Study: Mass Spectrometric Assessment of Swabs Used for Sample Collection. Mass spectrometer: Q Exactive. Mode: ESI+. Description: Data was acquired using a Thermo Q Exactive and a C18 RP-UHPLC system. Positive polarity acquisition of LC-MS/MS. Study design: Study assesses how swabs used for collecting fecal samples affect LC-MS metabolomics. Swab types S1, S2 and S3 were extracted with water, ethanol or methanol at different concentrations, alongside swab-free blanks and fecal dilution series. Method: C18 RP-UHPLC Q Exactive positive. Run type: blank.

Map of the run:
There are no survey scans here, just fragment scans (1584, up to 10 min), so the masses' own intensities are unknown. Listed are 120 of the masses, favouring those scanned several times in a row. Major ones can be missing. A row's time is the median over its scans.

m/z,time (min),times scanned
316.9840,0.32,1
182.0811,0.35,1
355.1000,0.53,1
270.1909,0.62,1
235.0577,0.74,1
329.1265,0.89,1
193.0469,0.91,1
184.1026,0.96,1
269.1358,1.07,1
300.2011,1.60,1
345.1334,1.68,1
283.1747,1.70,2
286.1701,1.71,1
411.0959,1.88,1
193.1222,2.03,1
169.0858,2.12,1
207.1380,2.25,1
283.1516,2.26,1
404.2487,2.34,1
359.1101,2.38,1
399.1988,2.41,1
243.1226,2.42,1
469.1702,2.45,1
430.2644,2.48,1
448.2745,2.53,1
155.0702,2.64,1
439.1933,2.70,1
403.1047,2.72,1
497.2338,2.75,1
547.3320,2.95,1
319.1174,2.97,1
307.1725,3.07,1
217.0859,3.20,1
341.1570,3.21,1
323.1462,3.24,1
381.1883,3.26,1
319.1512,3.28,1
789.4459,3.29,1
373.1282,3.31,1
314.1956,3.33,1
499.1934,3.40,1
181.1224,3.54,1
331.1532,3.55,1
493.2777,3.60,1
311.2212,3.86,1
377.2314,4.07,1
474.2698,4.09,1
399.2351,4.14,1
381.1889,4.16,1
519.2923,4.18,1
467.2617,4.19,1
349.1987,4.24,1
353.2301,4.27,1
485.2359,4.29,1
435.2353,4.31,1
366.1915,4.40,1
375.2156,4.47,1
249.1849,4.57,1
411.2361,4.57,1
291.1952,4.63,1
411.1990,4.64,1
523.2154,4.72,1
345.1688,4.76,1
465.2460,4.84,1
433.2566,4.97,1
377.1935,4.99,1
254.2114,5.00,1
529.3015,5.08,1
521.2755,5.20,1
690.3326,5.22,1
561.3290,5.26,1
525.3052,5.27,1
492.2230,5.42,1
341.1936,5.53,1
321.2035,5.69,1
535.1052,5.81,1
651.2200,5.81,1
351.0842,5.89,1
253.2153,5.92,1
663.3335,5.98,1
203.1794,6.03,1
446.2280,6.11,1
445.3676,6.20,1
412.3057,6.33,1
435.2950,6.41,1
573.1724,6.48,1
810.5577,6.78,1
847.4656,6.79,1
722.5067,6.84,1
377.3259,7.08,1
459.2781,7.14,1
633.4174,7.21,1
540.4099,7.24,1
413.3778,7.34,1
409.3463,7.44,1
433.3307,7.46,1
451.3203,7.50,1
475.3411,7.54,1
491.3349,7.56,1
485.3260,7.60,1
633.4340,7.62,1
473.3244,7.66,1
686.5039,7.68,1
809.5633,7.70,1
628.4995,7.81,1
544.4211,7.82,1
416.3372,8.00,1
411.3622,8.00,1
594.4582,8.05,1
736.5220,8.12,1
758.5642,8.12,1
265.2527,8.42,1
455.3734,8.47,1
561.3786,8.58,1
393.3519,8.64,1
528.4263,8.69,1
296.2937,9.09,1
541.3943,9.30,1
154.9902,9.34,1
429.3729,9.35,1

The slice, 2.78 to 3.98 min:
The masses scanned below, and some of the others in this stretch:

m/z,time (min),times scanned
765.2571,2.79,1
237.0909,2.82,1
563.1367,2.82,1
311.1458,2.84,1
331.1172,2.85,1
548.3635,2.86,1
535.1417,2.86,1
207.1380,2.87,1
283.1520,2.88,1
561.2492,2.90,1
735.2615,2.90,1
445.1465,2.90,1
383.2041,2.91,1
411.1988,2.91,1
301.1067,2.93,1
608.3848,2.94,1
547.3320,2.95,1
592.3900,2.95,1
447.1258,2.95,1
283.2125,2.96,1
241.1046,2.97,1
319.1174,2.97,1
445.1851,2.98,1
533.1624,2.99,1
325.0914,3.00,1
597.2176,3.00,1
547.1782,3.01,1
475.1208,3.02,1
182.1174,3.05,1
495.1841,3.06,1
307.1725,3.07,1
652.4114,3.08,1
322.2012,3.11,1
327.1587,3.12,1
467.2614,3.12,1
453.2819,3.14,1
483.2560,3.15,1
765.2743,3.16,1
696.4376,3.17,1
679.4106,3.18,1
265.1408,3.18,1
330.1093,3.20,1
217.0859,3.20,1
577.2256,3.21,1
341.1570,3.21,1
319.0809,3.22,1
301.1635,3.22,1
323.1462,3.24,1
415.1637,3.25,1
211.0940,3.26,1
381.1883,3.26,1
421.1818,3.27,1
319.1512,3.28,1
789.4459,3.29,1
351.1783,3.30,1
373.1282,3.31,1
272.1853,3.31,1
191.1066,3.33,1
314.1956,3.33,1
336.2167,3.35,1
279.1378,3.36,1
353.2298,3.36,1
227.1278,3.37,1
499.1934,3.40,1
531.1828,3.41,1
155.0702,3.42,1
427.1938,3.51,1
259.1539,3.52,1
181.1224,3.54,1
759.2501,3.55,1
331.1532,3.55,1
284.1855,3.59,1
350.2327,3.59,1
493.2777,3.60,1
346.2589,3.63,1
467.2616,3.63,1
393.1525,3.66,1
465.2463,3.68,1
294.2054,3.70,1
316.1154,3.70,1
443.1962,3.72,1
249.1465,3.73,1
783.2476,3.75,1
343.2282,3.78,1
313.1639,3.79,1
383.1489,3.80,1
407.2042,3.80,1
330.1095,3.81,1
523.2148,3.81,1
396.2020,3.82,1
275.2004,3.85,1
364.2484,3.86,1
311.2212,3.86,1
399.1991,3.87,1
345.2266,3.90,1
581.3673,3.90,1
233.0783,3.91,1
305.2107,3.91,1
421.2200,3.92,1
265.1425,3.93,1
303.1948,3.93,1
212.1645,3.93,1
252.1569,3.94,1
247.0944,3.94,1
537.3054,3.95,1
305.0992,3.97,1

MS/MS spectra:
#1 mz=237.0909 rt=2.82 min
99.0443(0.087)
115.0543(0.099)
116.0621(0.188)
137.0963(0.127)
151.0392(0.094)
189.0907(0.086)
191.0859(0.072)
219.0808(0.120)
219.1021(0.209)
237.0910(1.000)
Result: Tentative composition C16H13O2+.

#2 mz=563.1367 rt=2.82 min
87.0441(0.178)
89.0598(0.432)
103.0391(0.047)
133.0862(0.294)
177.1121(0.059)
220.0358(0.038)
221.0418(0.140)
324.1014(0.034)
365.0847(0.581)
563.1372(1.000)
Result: [M+Na]+ of C24H28O14; a weak lead is COc1cc(C(=O)OCC2OC(Oc3c(OC)cc(C(=O)O)cc3OC)C(O)C(O)C2O)cc(OC)c1O or something close to it. (p = 0.58). Class: Tannins.
Assigned peaks: 563.1372: C24H28NaO14+ precursor; 365.0847: C15H18NaO9+ loss of C9H10O5; 221.0418: C9H10NaO5+; 177.1121: C8H17O4+; 133.0862: C6H13O3+; 103.0391: C4H7O3+; 89.0598: C4H9O2+; 87.0441: C4H7O2+

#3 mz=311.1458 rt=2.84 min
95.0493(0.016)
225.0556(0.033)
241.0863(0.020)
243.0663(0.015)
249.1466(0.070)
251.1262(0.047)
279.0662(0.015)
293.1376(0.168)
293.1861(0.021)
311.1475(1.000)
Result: The ion is C14H24NaO6+. A better scan would help confirm this.

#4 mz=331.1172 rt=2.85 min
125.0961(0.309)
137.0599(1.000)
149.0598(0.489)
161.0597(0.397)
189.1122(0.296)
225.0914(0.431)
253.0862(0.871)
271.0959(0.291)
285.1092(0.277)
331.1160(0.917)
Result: [M+H]+ of C18H18O6; a weak lead is Ficusal, COc1cc(C2Oc3c(OC)cc(C=O)cc3C2CO)ccc1O or something close to it. (p = 0.50).
Assigned peaks: 331.1160: C18H19O6+ precursor; 271.0959: C16H15O4+ loss of C2H4O2; 253.0862: C16H13O3+ loss of C2H6O3; 225.0914: C15H13O2+ loss of C3H6O4; 161.0597: C10H9O2+ loss of C8H10O4; 149.0598: C9H9O2+ loss of C9H10O4; 137.0599: C8H9O2+ loss of C10H10O4; 125.0961: C8H13O+
Possible structures for C18H18O6 [M+H]+ (probability): Ficusal, COc1cc(C2Oc3c(OC)cc(C=O)cc3C2CO)ccc1O, p=0.34; COc1cc(O)cc(C2Oc3c(OC)cc(C=O)cc3C2CO)c1, p=0.10; other, p=0.56

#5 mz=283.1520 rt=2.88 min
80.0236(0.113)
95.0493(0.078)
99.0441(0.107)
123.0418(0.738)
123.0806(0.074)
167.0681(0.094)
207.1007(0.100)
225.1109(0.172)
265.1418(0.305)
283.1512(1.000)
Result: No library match. No formula scored well. Losses from the precursor: H2O to 265.1418. Small ions: 99.0441 C5H7O2+.

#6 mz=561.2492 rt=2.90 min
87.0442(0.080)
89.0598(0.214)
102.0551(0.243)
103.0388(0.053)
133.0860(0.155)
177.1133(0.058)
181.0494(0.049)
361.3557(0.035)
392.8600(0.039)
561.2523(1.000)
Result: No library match. No formula scored well. Small ions: 133.0860 C6H13O3+, 103.0388 C4H7O3+, 102.0551 C4H8NO2+, 89.0598 C4H9O2+, 87.0442 C4H7O2+.

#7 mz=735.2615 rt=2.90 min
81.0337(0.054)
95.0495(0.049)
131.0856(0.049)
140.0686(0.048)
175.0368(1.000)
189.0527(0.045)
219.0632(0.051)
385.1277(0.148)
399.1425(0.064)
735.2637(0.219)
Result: Tentative composition C37H44NaO14+. (p = 0.66).
Assigned peaks: 735.2637: C37H44NaO14+ precursor; 219.0632: C10H12NaO4+; 189.0527: C9H10NaO3+; 175.0368: C8H8NaO3+; 131.0856: C10H11+; 95.0495: C6H7O+; 81.0337: C5H5O+
Possible structures for C37H44O14 [M+Na]+ (probability): COc1cc(C(O)C(CO)Oc2ccc(C(O)C(CO)Oc3ccc(C(O)C(CO)c4ccc(O)c(OC)c4)cc3OC)cc2OC)ccc1O, p=0.13; other, p=0.87

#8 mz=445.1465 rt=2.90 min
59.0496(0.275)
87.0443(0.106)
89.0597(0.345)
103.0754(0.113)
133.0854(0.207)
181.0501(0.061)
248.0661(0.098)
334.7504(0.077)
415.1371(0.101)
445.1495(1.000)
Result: C21H26NaO9+; most likely C21H26O9 as [M+Na]+. No structure assigned. (p = 0.73).
Assigned peaks: 445.1495: C21H26NaO9+ precursor; 415.1371: C20H24NaO8+ loss of CH2O; 248.0661: C11H13NaO5+•; 181.0501: C9H9O4+; 133.0854: C6H13O3+; 103.0754: C5H11O2+; 89.0597: C4H9O2+; 87.0443: C4H7O2+; 59.0496: C3H7O+

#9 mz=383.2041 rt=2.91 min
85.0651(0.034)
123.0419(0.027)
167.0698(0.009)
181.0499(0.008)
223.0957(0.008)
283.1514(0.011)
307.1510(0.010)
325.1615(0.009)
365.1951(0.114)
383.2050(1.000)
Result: Tentative composition C18H32NaO7+. (p = 0.79).
Assigned peaks: 383.2050: C18H32NaO7+ precursor; 365.1951: C18H30NaO6+ loss of H2O; 325.1615: C15H26NaO6+ loss of C3H6O; 307.1510: C15H24NaO5+ loss of C3H8O2; 283.1514: C13H24NaO5+ loss of C5H8O2; 181.0499: C9H9O4+; 167.0698: C9H11O3+; 123.0419: C5H8NaO2+; 85.0651: C5H9O+

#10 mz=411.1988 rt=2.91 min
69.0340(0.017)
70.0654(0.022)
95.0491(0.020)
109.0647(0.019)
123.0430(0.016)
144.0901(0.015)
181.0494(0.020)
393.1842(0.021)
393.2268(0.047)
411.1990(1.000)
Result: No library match. No formula scored well. Small ions: 109.0647 C7H9O+, 95.0491 C6H7O+, 70.0654 C4H8N+, 69.0340 C4H5O+.

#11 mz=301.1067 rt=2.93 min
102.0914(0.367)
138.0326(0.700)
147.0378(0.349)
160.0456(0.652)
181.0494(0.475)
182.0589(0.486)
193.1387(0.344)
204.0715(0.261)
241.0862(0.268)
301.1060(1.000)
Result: The ion is C17H17O5+. A better scan would help confirm this.

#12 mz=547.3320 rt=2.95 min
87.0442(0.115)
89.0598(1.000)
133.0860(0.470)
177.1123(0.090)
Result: Likely dodecaethylene glycol, OCCOCCOCCOCCOCCOCCOCCOCCOCCOCCOCCOCCO or a close isomer (C24H50O13, [M+H]+). (p = 0.82). Class: Organooxygen compounds.
Assigned peaks: 177.1123: C8H17O4+; 133.0860: C6H13O3+; 89.0598: C4H9O2+; 87.0442: C4H7O2+
Possible structures for C24H50O13 [M+H]+ (probability): dodecaethylene glycol, OCCOCCOCCOCCOCCOCCOCCOCCOCCOCCOCCOCCO, p=0.42; other, p=0.58

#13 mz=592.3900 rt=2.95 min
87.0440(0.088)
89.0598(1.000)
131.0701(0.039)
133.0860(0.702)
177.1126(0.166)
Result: C26H58NO13+; most likely C26H54O13 as [M+NH4]+. No structure assigned. (p = 0.77).
Assigned peaks: 177.1126: C8H17O4+; 133.0860: C6H13O3+; 89.0598: C4H9O2+; 87.0440: C4H7O2+
Possible structures for C26H54O13 [M+NH4]+ (probability): CCOCCOCCOCCOCCOCCOCCOCCOCCOCCOCCOCCOCCO, p=0.43; OCCOCCOCCOCCOCCOCCCCOCCOCCOCCOCCOCCOCCO, p=0.05; other, p=0.52

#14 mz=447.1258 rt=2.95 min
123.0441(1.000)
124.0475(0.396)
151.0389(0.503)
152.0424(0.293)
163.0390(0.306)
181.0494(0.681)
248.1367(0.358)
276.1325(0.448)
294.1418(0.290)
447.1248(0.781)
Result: Tentative composition C20H24NaO10+. A better scan would help confirm this. (p = 0.82).
Assigned peaks: 447.1248: C20H24NaO10+ precursor; 276.1325: C14H21NaO4+•; 181.0494: C9H9O4+; 163.0390: C9H7O3+; 151.0389: C8H7O3+; 123.0441: C7H7O2+

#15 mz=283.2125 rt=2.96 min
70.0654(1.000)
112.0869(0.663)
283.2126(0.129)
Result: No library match. Formula candidates: C14H27N4O2+ 0.48. Small ions: 112.0869 C5H10N3+, 70.0654 C4H8N+.

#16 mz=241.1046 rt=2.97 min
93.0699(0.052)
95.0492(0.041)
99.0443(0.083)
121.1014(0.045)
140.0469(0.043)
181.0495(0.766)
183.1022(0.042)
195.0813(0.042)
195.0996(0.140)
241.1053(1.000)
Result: Tentative composition C10H18NaO5+. A better scan would help confirm this.

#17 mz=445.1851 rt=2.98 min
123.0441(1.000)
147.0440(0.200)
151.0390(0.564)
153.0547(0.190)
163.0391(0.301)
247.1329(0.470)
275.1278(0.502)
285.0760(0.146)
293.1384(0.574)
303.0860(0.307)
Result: C24H29O8+; most likely C24H28O8 as [M+H]+. No structure assigned. (p = 0.72). Class: Flavonoids.
Assigned peaks: 303.0860: C16H15O6+ loss of C8H14O2; 293.1384: C16H21O5+ loss of C8H8O3; 285.0760: C16H13O5+ loss of C8H16O3; 275.1278: C16H19O4+ loss of C8H10O4; 247.1329: C15H19O3+ loss of C9H10O5; 163.0391: C9H7O3+; 153.0547: C8H9O3+; 151.0390: C8H7O3+; 147.0440: C9H7O2+; 123.0441: C7H7O2+

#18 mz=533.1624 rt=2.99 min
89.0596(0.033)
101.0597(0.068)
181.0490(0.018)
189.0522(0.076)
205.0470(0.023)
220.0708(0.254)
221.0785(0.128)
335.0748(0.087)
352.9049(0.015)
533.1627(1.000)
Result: C24H30NaO12+; most likely C24H30O12 as [M+Na]+. No structure assigned. (p = 0.87).
Assigned peaks: 533.1627: C24H30NaO12+ precursor; 221.0785: C10H14NaO4+; 220.0708: C10H13NaO4+•; 205.0470: C9H10NaO4+; 189.0522: C9H10NaO3+; 181.0490: C9H9O4+; 101.0597: C5H9O2+; 89.0596: C4H9O2+

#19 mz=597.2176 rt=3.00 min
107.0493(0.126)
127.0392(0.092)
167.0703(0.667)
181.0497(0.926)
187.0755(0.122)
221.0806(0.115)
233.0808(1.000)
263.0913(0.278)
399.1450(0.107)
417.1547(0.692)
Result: [M+H]+ of C28H36O14; a weak lead is COc1cc(C(=O)C2COC(c3cc(OC)c(OC4OC(CO)C(O)C(O)C4O)c(OC)c3)C2CO)cc(OC)c1O or something close to it. (p = 0.51).
Assigned peaks: 417.1547: C22H25O8+ loss of C6H12O6; 399.1450: C22H23O7+ loss of C6H14O7; 263.0913: C14H15O5+; 233.0808: C13H13O4+; 221.0806: C12H13O4+; 187.0755: C12H11O2+; 181.0497: C9H9O4+; 167.0703: C9H11O3+; 127.0392: C6H7O3+; 107.0493: C7H7O+

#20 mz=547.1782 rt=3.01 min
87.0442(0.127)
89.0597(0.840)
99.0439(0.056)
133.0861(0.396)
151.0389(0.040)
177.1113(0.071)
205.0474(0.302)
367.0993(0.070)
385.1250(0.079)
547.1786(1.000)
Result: C25H32NaO12+; most likely C25H32O12 as [M+Na]+. No structure assigned. (p = 0.89).
Assigned peaks: 547.1786: C25H32NaO12+ precursor; 385.1250: C19H22NaO7+ loss of C6H10O5; 367.0993: C15H20NaO9+ loss of C10H12O3; 205.0474: C9H10NaO4+; 177.1113: C8H17O4+; 151.0389: C8H7O3+; 133.0861: C6H13O3+; 99.0439: C5H7O2+; 89.0597: C4H9O2+; 87.0442: C4H7O2+
Possible structures for C25H32O12 [M+Na]+ (probability): COc1cc(C2Oc3cc(CCCO)cc(OC4OC(CO)C(O)C(O)C4O)c3OC2CO)ccc1O, p=0.08; COc1cc(C2Oc3cc(CCCO)cc(O)c3OC2CO)ccc1OC1OC(CO)C(O)C(O)C1O, p=0.07; other, p=0.85

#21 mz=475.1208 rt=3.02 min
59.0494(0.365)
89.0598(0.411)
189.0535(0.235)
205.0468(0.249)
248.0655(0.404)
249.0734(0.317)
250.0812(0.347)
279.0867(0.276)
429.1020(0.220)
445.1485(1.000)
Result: Tentative composition C21H24NaO11+. (p = 0.60).
Assigned peaks: 279.0867: C14H15O6+ loss of C7H9NaO5; 250.0812: C11H15NaO5+•; 249.0734: C11H14NaO5+; 248.0655: C11H13NaO5+•; 205.0468: C9H10NaO4+; 89.0598: C4H9O2+; 59.0494: C3H7O+

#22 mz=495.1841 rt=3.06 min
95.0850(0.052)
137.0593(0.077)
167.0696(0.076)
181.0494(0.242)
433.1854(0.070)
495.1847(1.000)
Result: C22H32NaO11+; most likely C22H32O11 as [M+Na]+. No structure assigned. A better scan would help confirm this. (p = 0.78).
Assigned peaks: 495.1847: C22H32NaO11+ precursor; 433.1854: C21H30NaO8+ loss of CH2O3; 181.0494: C9H9O4+; 167.0696: C9H11O3+; 137.0593: C8H9O2+; 95.0850: C7H11+
Possible structures for C22H32O11 [M+Na]+ (probability): CC(CCc1ccc(O)cc1)OC1OC(COC(=O)CC(C)(O)CC(=O)O)C(O)C(O)C1O, p=0.15; other, p=0.85

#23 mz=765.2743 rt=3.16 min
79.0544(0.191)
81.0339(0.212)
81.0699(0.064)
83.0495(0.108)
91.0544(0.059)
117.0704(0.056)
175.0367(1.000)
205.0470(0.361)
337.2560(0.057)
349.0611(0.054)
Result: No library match. No formula scored well. Small ions: 117.0704 C9H9+, 91.0544 C7H7+, 83.0495 C5H7O+, 81.0699 C6H9+, 81.0339 C5H5O+, 79.0544 C6H7+.

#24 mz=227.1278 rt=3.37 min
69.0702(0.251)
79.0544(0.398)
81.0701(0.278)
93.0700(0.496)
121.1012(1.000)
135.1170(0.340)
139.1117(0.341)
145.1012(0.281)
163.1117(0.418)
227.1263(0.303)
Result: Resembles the [M+H]+ spectrum of Dihydroactinidiolide (CC1(C)CCCC2(C)OC(=O)C=C12, m/z 181.1223); the precursor differs by +CH2O2. That gives C12H18O4 ([M+H]+). The formula is firmer than the structure.
Assigned peaks: 227.1263: C12H19O4+ precursor; 163.1117: C11H15O+ loss of CH2O2 + H2O; 145.1012: C11H13+; 135.1170: C10H15+ loss of C2H4O4; 121.1012: C9H13+ loss of C3H6O4; 93.0700: C7H9+ loss of C5H10O4; 81.0701: C6H9+ loss of C6H10O4; 79.0544: C6H7+ loss of C6H12O4; 69.0702: C5H9+ loss of C7H10O4

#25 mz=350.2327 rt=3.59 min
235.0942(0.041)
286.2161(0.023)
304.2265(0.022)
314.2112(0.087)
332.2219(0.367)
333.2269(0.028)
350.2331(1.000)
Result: C20H32NO4+; most likely C20H31NO4 as [M+H]+. No structure assigned. (p = 0.93).
Assigned peaks: 350.2331: C20H32NO4+ precursor; 332.2219: C20H30NO3+ loss of H2O; 314.2112: C20H28NO2+ loss of 2 H2O; 304.2265: C19H30NO2+ loss of CH2O2; 286.2161: C19H28NO+ loss of CH2O2 + H2O
Possible structures for C20H31NO4 [M+H]+ (probability): CC12CC3(CCC4C(C)(C(=O)O)CCCC4(C)C3CC1O)CC(=O)N2, p=0.10; other, p=0.90

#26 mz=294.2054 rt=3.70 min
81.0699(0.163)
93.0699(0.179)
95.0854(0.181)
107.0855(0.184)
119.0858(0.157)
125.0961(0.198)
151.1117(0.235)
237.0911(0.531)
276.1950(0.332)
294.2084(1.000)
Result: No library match. No formula scored well. Losses from the precursor: H2O to 276.1950. Small ions: 151.1117 C10H15O+, 125.0961 C8H13O+, 119.0858 C9H11+, 107.0855 C8H11+, 95.0854 C7H11+, 93.0699 C7H9+, 81.0699 C6H9+.

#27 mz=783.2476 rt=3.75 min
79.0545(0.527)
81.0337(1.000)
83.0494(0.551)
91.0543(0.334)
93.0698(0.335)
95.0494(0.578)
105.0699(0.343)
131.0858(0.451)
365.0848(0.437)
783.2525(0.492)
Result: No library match. No formula scored well. Small ions: 131.0858 C10H11+, 105.0699 C8H9+, 95.0494 C6H7O+, 93.0698 C7H9+, 91.0543 C7H7+, 83.0494 C5H7O+, 81.0337 C5H5O+, 79.0545 C6H7+.

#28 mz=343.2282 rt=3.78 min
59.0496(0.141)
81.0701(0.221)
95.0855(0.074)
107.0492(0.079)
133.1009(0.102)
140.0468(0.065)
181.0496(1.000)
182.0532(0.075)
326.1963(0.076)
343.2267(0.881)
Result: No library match. No formula scored well. Small ions: 133.1009 C10H13+, 107.0492 C7H7O+, 95.0855 C7H11+, 81.0701 C6H9+, 59.0496 C3H7O+.

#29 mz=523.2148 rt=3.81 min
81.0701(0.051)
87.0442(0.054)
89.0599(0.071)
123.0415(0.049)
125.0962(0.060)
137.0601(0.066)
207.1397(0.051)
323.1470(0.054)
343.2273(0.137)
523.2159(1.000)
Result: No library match. Formula candidates: C24H36NaO11+ 0.24. Small ions: 137.0601 C8H9O2+, 125.0962 C8H13O+, 89.0599 C4H9O2+, 87.0442 C4H7O2+, 81.0701 C6H9+.

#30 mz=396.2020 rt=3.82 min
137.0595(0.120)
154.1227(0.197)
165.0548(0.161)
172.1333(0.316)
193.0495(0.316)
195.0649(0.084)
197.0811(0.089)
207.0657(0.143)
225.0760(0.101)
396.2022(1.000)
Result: Formula C20H29NO7 ([M+H]+), rings plus double bonds: 7. No structure assigned.
Assigned peaks: 396.2022: C20H30NO7+ precursor; 225.0760: C11H13O5+ loss of C9H17NO2; 207.0657: C11H11O4+ loss of C9H19NO3; 197.0811: C10H13O4+ loss of C10H17NO3; 195.0649: C10H11O4+; 193.0495: C10H9O4+; 172.1333: C9H18NO2+; 165.0548: C9H9O3+; 154.1227: C9H16NO+; 137.0595: C8H9O2+

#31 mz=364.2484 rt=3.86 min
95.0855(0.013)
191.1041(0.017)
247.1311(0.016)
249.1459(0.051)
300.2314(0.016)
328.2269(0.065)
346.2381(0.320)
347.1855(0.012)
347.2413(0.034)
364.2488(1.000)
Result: C21H34NO4+; most likely C21H33NO4 as [M+H]+. No structure assigned. (p = 0.95).
Assigned peaks: 364.2488: C21H34NO4+ precursor; 346.2381: C21H32NO3+ loss of H2O; 328.2269: C21H30NO2+ loss of 2 H2O; 300.2314: C20H30NO+ loss of CH2O2 + H2O
Possible structures for C21H33NO4 [M+H]+ (probability): Cardiopetalidine, CCN1CC2(C)CCC(O)C34C5CC6CCC(O)(C5C6O)C(O)(CC23)C14, p=0.06; O=C(O)C1CCCC2CC3C(C=CC(O)C4CCCCC4)C(O)CC3N21, p=0.05; O=C(O)C1(C2CCCCC2)CCCC2CC3C(C=CCO)C(O)CC3N21, p=0.04; other, p=0.85

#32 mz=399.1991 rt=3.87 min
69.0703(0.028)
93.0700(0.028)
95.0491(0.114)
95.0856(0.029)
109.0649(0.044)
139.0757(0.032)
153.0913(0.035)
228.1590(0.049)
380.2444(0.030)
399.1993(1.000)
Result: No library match. No formula scored well. Small ions: 109.0649 C7H9O+, 95.0856 C7H11+, 95.0491 C6H7O+, 93.0700 C7H9+, 69.0703 C5H9+.

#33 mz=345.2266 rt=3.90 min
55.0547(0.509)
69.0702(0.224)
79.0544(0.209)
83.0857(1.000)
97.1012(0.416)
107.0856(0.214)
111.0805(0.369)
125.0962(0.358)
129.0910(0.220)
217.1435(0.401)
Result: Tentative composition C18H33O6+.
Assigned peaks: 217.1435: C11H21O4+ loss of C7H12O2; 129.0910: C7H13O2+; 125.0962: C8H13O+; 111.0805: C7H11O+; 107.0856: C8H11+; 97.1012: C7H13+; 83.0857: C6H11+; 79.0544: C6H7+; 69.0702: C5H9+; 55.0547: C4H7+

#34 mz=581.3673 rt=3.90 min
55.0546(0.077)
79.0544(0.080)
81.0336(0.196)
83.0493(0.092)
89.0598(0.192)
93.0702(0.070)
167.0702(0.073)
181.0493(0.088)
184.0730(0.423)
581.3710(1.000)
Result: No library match. Formula candidates: C32H53O9+ 0.81. Under C32H53O9+: assigned product ions: 181.0493 C9H9O4+, 167.0702 C9H11O3+, 93.0702 C7H9+, 83.0493 C5H7O+, 81.0336 C5H5O+, 79.0544 C6H7+, 55.0546 C4H7+.

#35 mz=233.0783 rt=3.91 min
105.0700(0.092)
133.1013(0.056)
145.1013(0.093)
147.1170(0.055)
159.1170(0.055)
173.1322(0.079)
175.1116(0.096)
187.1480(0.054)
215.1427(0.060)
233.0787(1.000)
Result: Tentative composition C11H14NaO4+. (p = 0.59).
Assigned peaks: 233.0787: C11H14NaO4+ precursor; 105.0700: C8H9+ loss of C3H5NaO4

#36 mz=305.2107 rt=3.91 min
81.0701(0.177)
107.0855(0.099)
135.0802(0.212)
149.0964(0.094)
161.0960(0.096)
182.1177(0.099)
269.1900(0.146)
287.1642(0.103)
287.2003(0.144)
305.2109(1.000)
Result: The ion is C19H29O3+. (p = 1.00).
Assigned peaks: 305.2109: C19H29O3+ precursor; 287.2003: C19H27O2+ loss of H2O; 269.1900: C19H25O+ loss of 2 H2O; 161.0960: C11H13O+ loss of C8H16O2; 149.0964: C10H13O+ loss of C9H16O2; 135.0802: C9H11O+ loss of C10H18O2; 107.0855: C8H11+ loss of C11H18O3; 81.0701: C6H9+

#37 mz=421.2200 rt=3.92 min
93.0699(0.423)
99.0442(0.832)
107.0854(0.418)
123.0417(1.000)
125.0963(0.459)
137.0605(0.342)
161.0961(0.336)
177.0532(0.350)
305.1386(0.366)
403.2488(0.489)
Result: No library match. No formula scored well. Small ions: 137.0605 C8H9O2+, 125.0963 C8H13O+, 107.0854 C8H11+, 99.0442 C5H7O2+, 93.0699 C7H9+.

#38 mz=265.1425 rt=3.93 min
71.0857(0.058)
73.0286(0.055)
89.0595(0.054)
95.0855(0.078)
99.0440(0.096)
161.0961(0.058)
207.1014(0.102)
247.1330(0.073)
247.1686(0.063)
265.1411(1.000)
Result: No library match. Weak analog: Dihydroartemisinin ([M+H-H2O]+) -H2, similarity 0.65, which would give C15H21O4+. Formula candidates: C15H21O4+ 0.86. Under C15H21O4+: assigned product ions: 247.1330 C15H19O3+, 207.1014 C12H15O3+, 161.0961 C11H13O+, 99.0440 C5H7O2+, 95.0855 C7H11+, 73.0286 C3H5O2+, 71.0857 C5H11+. Losses from the precursor: H2O to 247.1330.

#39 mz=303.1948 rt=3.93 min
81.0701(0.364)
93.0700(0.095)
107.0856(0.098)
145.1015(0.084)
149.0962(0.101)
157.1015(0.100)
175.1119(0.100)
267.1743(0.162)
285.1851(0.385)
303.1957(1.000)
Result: C19H27O3+; most likely C19H26O3 as [M+H]+. No structure assigned. (p = 0.85).
Assigned peaks: 303.1957: C19H27O3+ precursor; 285.1851: C19H25O2+ loss of H2O; 267.1743: C19H23O+ loss of 2 H2O; 175.1119: C12H15O+ loss of C7H12O2; 157.1015: C12H13+ loss of C7H14O3; 149.0962: C10H13O+ loss of C9H14O2; 145.1015: C11H13+ loss of C8H14O3; 107.0856: C8H11+ loss of C11H16O3; 93.0700: C7H9+; 81.0701: C6H9+
Possible structures for C19H26O3 [M+H]+ (probability): 7-Keto-dehydroepiandrosterone, CC12CCC3C(C(=O)C=C4CC(O)CCC43C)C1CCC2=O, p=0.27; CC12CCC3C(CC(=O)C4=CC(O)CCC43C)C1CCC2=O, p=0.06; 9alpha-hydroxy-androst-4-ene-3,17-dione, CC12CCC3(O)C(CCC4=CC(=O)CCC43C)C1CCC2=O, p=0.06; CC1=C2CC(CC1=O)C1C(O)C=C3CC(O)CCC3(C)C1C2, p=0.06; CC12CC(=O)C3C(CC=C4CC(O)CCC43C)C1CCC2=O, p=0.05; other, p=0.50

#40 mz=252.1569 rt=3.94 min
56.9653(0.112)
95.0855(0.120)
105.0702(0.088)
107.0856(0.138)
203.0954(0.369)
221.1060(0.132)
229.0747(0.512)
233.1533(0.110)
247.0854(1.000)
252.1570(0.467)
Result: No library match. No formula scored well. Small ions: 95.0855 C7H11+.

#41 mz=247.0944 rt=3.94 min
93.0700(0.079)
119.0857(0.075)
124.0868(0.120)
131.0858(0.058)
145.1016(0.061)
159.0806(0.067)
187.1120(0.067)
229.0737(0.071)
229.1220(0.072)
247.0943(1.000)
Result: Tentative composition C12H16NaO4+. A better scan would help confirm this. (p = 0.74).
Assigned peaks: 247.0943: C12H16NaO4+ precursor; 159.0806: C11H11O+; 145.1016: C11H13+ loss of CH3NaO4; 131.0858: C10H11+ loss of C2H5NaO4; 119.0857: C9H11+ loss of C3H5NaO4; 93.0700: C7H9+ loss of C5H7NaO4

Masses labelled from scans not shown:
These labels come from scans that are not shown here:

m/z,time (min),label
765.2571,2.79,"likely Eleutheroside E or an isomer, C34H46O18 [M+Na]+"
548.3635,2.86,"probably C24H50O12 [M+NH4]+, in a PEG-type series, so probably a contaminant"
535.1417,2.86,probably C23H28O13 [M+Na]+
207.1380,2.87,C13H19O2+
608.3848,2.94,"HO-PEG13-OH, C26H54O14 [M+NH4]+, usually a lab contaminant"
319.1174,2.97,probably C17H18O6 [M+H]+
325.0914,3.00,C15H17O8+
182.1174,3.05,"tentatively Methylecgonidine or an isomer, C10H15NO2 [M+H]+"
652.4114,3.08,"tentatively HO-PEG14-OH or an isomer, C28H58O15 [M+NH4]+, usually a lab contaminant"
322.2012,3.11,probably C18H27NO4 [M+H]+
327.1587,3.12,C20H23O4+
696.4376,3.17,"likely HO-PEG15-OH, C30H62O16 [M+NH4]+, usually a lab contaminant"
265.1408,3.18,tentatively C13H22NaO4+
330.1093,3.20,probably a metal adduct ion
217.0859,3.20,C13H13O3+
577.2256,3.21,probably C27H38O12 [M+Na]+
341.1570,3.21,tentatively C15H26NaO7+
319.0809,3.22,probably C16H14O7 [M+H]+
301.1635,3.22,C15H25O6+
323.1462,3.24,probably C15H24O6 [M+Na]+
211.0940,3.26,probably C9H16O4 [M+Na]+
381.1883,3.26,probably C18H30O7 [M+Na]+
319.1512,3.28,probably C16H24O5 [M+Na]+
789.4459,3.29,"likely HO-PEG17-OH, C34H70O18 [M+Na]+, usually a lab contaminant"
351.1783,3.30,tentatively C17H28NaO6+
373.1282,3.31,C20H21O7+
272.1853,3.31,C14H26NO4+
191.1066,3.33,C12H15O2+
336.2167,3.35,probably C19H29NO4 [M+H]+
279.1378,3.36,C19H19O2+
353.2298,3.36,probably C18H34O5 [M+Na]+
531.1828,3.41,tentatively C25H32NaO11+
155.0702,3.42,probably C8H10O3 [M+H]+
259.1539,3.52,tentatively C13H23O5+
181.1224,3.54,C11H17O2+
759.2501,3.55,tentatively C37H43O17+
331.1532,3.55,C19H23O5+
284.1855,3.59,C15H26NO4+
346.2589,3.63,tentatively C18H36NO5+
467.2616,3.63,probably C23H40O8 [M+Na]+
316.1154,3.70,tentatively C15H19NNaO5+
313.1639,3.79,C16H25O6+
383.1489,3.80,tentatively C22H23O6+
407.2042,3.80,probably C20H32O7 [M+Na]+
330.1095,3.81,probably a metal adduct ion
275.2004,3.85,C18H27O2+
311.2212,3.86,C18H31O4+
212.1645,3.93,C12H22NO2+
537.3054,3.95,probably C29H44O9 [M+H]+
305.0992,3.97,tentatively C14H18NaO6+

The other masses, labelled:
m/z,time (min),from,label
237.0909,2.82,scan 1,tentatively C16H13O2+
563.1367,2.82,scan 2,"tentatively COc1cc(C(=O)OCC2OC(Oc3c(OC)cc(C(=O)O)cc3OC)C(O)C(O)C2O)cc(OC)c1O or an isomer, C24H28O14 [M+Na]+"
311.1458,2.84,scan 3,probably C14H24NaO6+
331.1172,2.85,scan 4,"tentatively Ficusal or an isomer, C18H18O6 [M+H]+"
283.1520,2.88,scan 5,unknown
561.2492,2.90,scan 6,unknown
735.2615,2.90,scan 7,tentatively C37H44NaO14+
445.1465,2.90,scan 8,probably C21H26O9 [M+Na]+
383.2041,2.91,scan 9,tentatively C18H32NaO7+
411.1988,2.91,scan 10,unknown
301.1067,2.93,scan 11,probably C17H17O5+
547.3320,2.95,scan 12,"likely dodecaethylene glycol or an isomer, C24H50O13 [M+H]+, usually a lab contaminant"
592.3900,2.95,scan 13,"probably C26H54O13 [M+NH4]+, in a PEG-type series, so probably a contaminant"
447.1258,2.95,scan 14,tentatively C20H24NaO10+
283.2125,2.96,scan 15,unknown
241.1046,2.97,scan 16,tentatively C10H18NaO5+
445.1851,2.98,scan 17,probably C24H28O8 [M+H]+
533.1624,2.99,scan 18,probably C24H30O12 [M+Na]+
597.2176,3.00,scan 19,"tentatively COc1cc(C(=O)C2COC(c3cc(OC)c(OC4OC(CO)C(O)C(O)C4O)c(OC)c3)C2CO)cc(OC)c1O or an isomer, C28H36O14 [M+H]+"
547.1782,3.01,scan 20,probably C25H32O12 [M+Na]+
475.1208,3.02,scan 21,tentatively C21H24NaO11+
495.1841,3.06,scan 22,probably C22H32O11 [M+Na]+
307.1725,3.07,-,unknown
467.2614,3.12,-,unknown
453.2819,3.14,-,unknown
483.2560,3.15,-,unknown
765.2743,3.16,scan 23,unknown
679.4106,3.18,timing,"probably [M+H]+ of the molecule that gives 696.4376 (likely HO-PEG15-OH), usually a lab contaminant"
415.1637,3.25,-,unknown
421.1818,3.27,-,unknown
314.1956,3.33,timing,probably [M+NH4]+ of the molecule that gives 319.1512 (C16H24O5)
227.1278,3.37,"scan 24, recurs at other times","probably C12H18O4 [M+H]+ (perhaps background, or a peak's tail)"
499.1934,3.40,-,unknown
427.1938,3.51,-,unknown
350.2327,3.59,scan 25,probably C20H31NO4 [M+H]+
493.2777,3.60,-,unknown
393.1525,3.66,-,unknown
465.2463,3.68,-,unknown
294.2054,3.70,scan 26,unknown
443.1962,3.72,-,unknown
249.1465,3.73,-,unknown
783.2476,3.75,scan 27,unknown
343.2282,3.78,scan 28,unknown
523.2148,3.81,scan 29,unknown
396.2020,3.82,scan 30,probably C20H29NO7 [M+H]+
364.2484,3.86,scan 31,probably C21H33NO4 [M+H]+
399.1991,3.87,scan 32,unknown
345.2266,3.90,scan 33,tentatively C18H33O6+
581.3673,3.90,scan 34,unknown
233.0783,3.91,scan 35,tentatively C11H14NaO4+
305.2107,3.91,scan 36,C19H29O3+
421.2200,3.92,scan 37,unknown
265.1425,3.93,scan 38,unknown
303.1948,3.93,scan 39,probably C19H26O3 [M+H]+
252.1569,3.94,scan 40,unknown
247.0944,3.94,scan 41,tentatively C12H16NaO4+

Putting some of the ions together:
- At 3.17 min, 2 masses probably come from one molecule, likely HO-PEG15-OH (C30H62O16), usually a lab contaminant: 696.4376 [M+NH4]+ and 679.4106 [M+H]+.
- At 3.28 min, 2 masses probably come from one molecule, C16H24O5: 319.1512 [M+Na]+ and 314.1956 [M+NH4]+.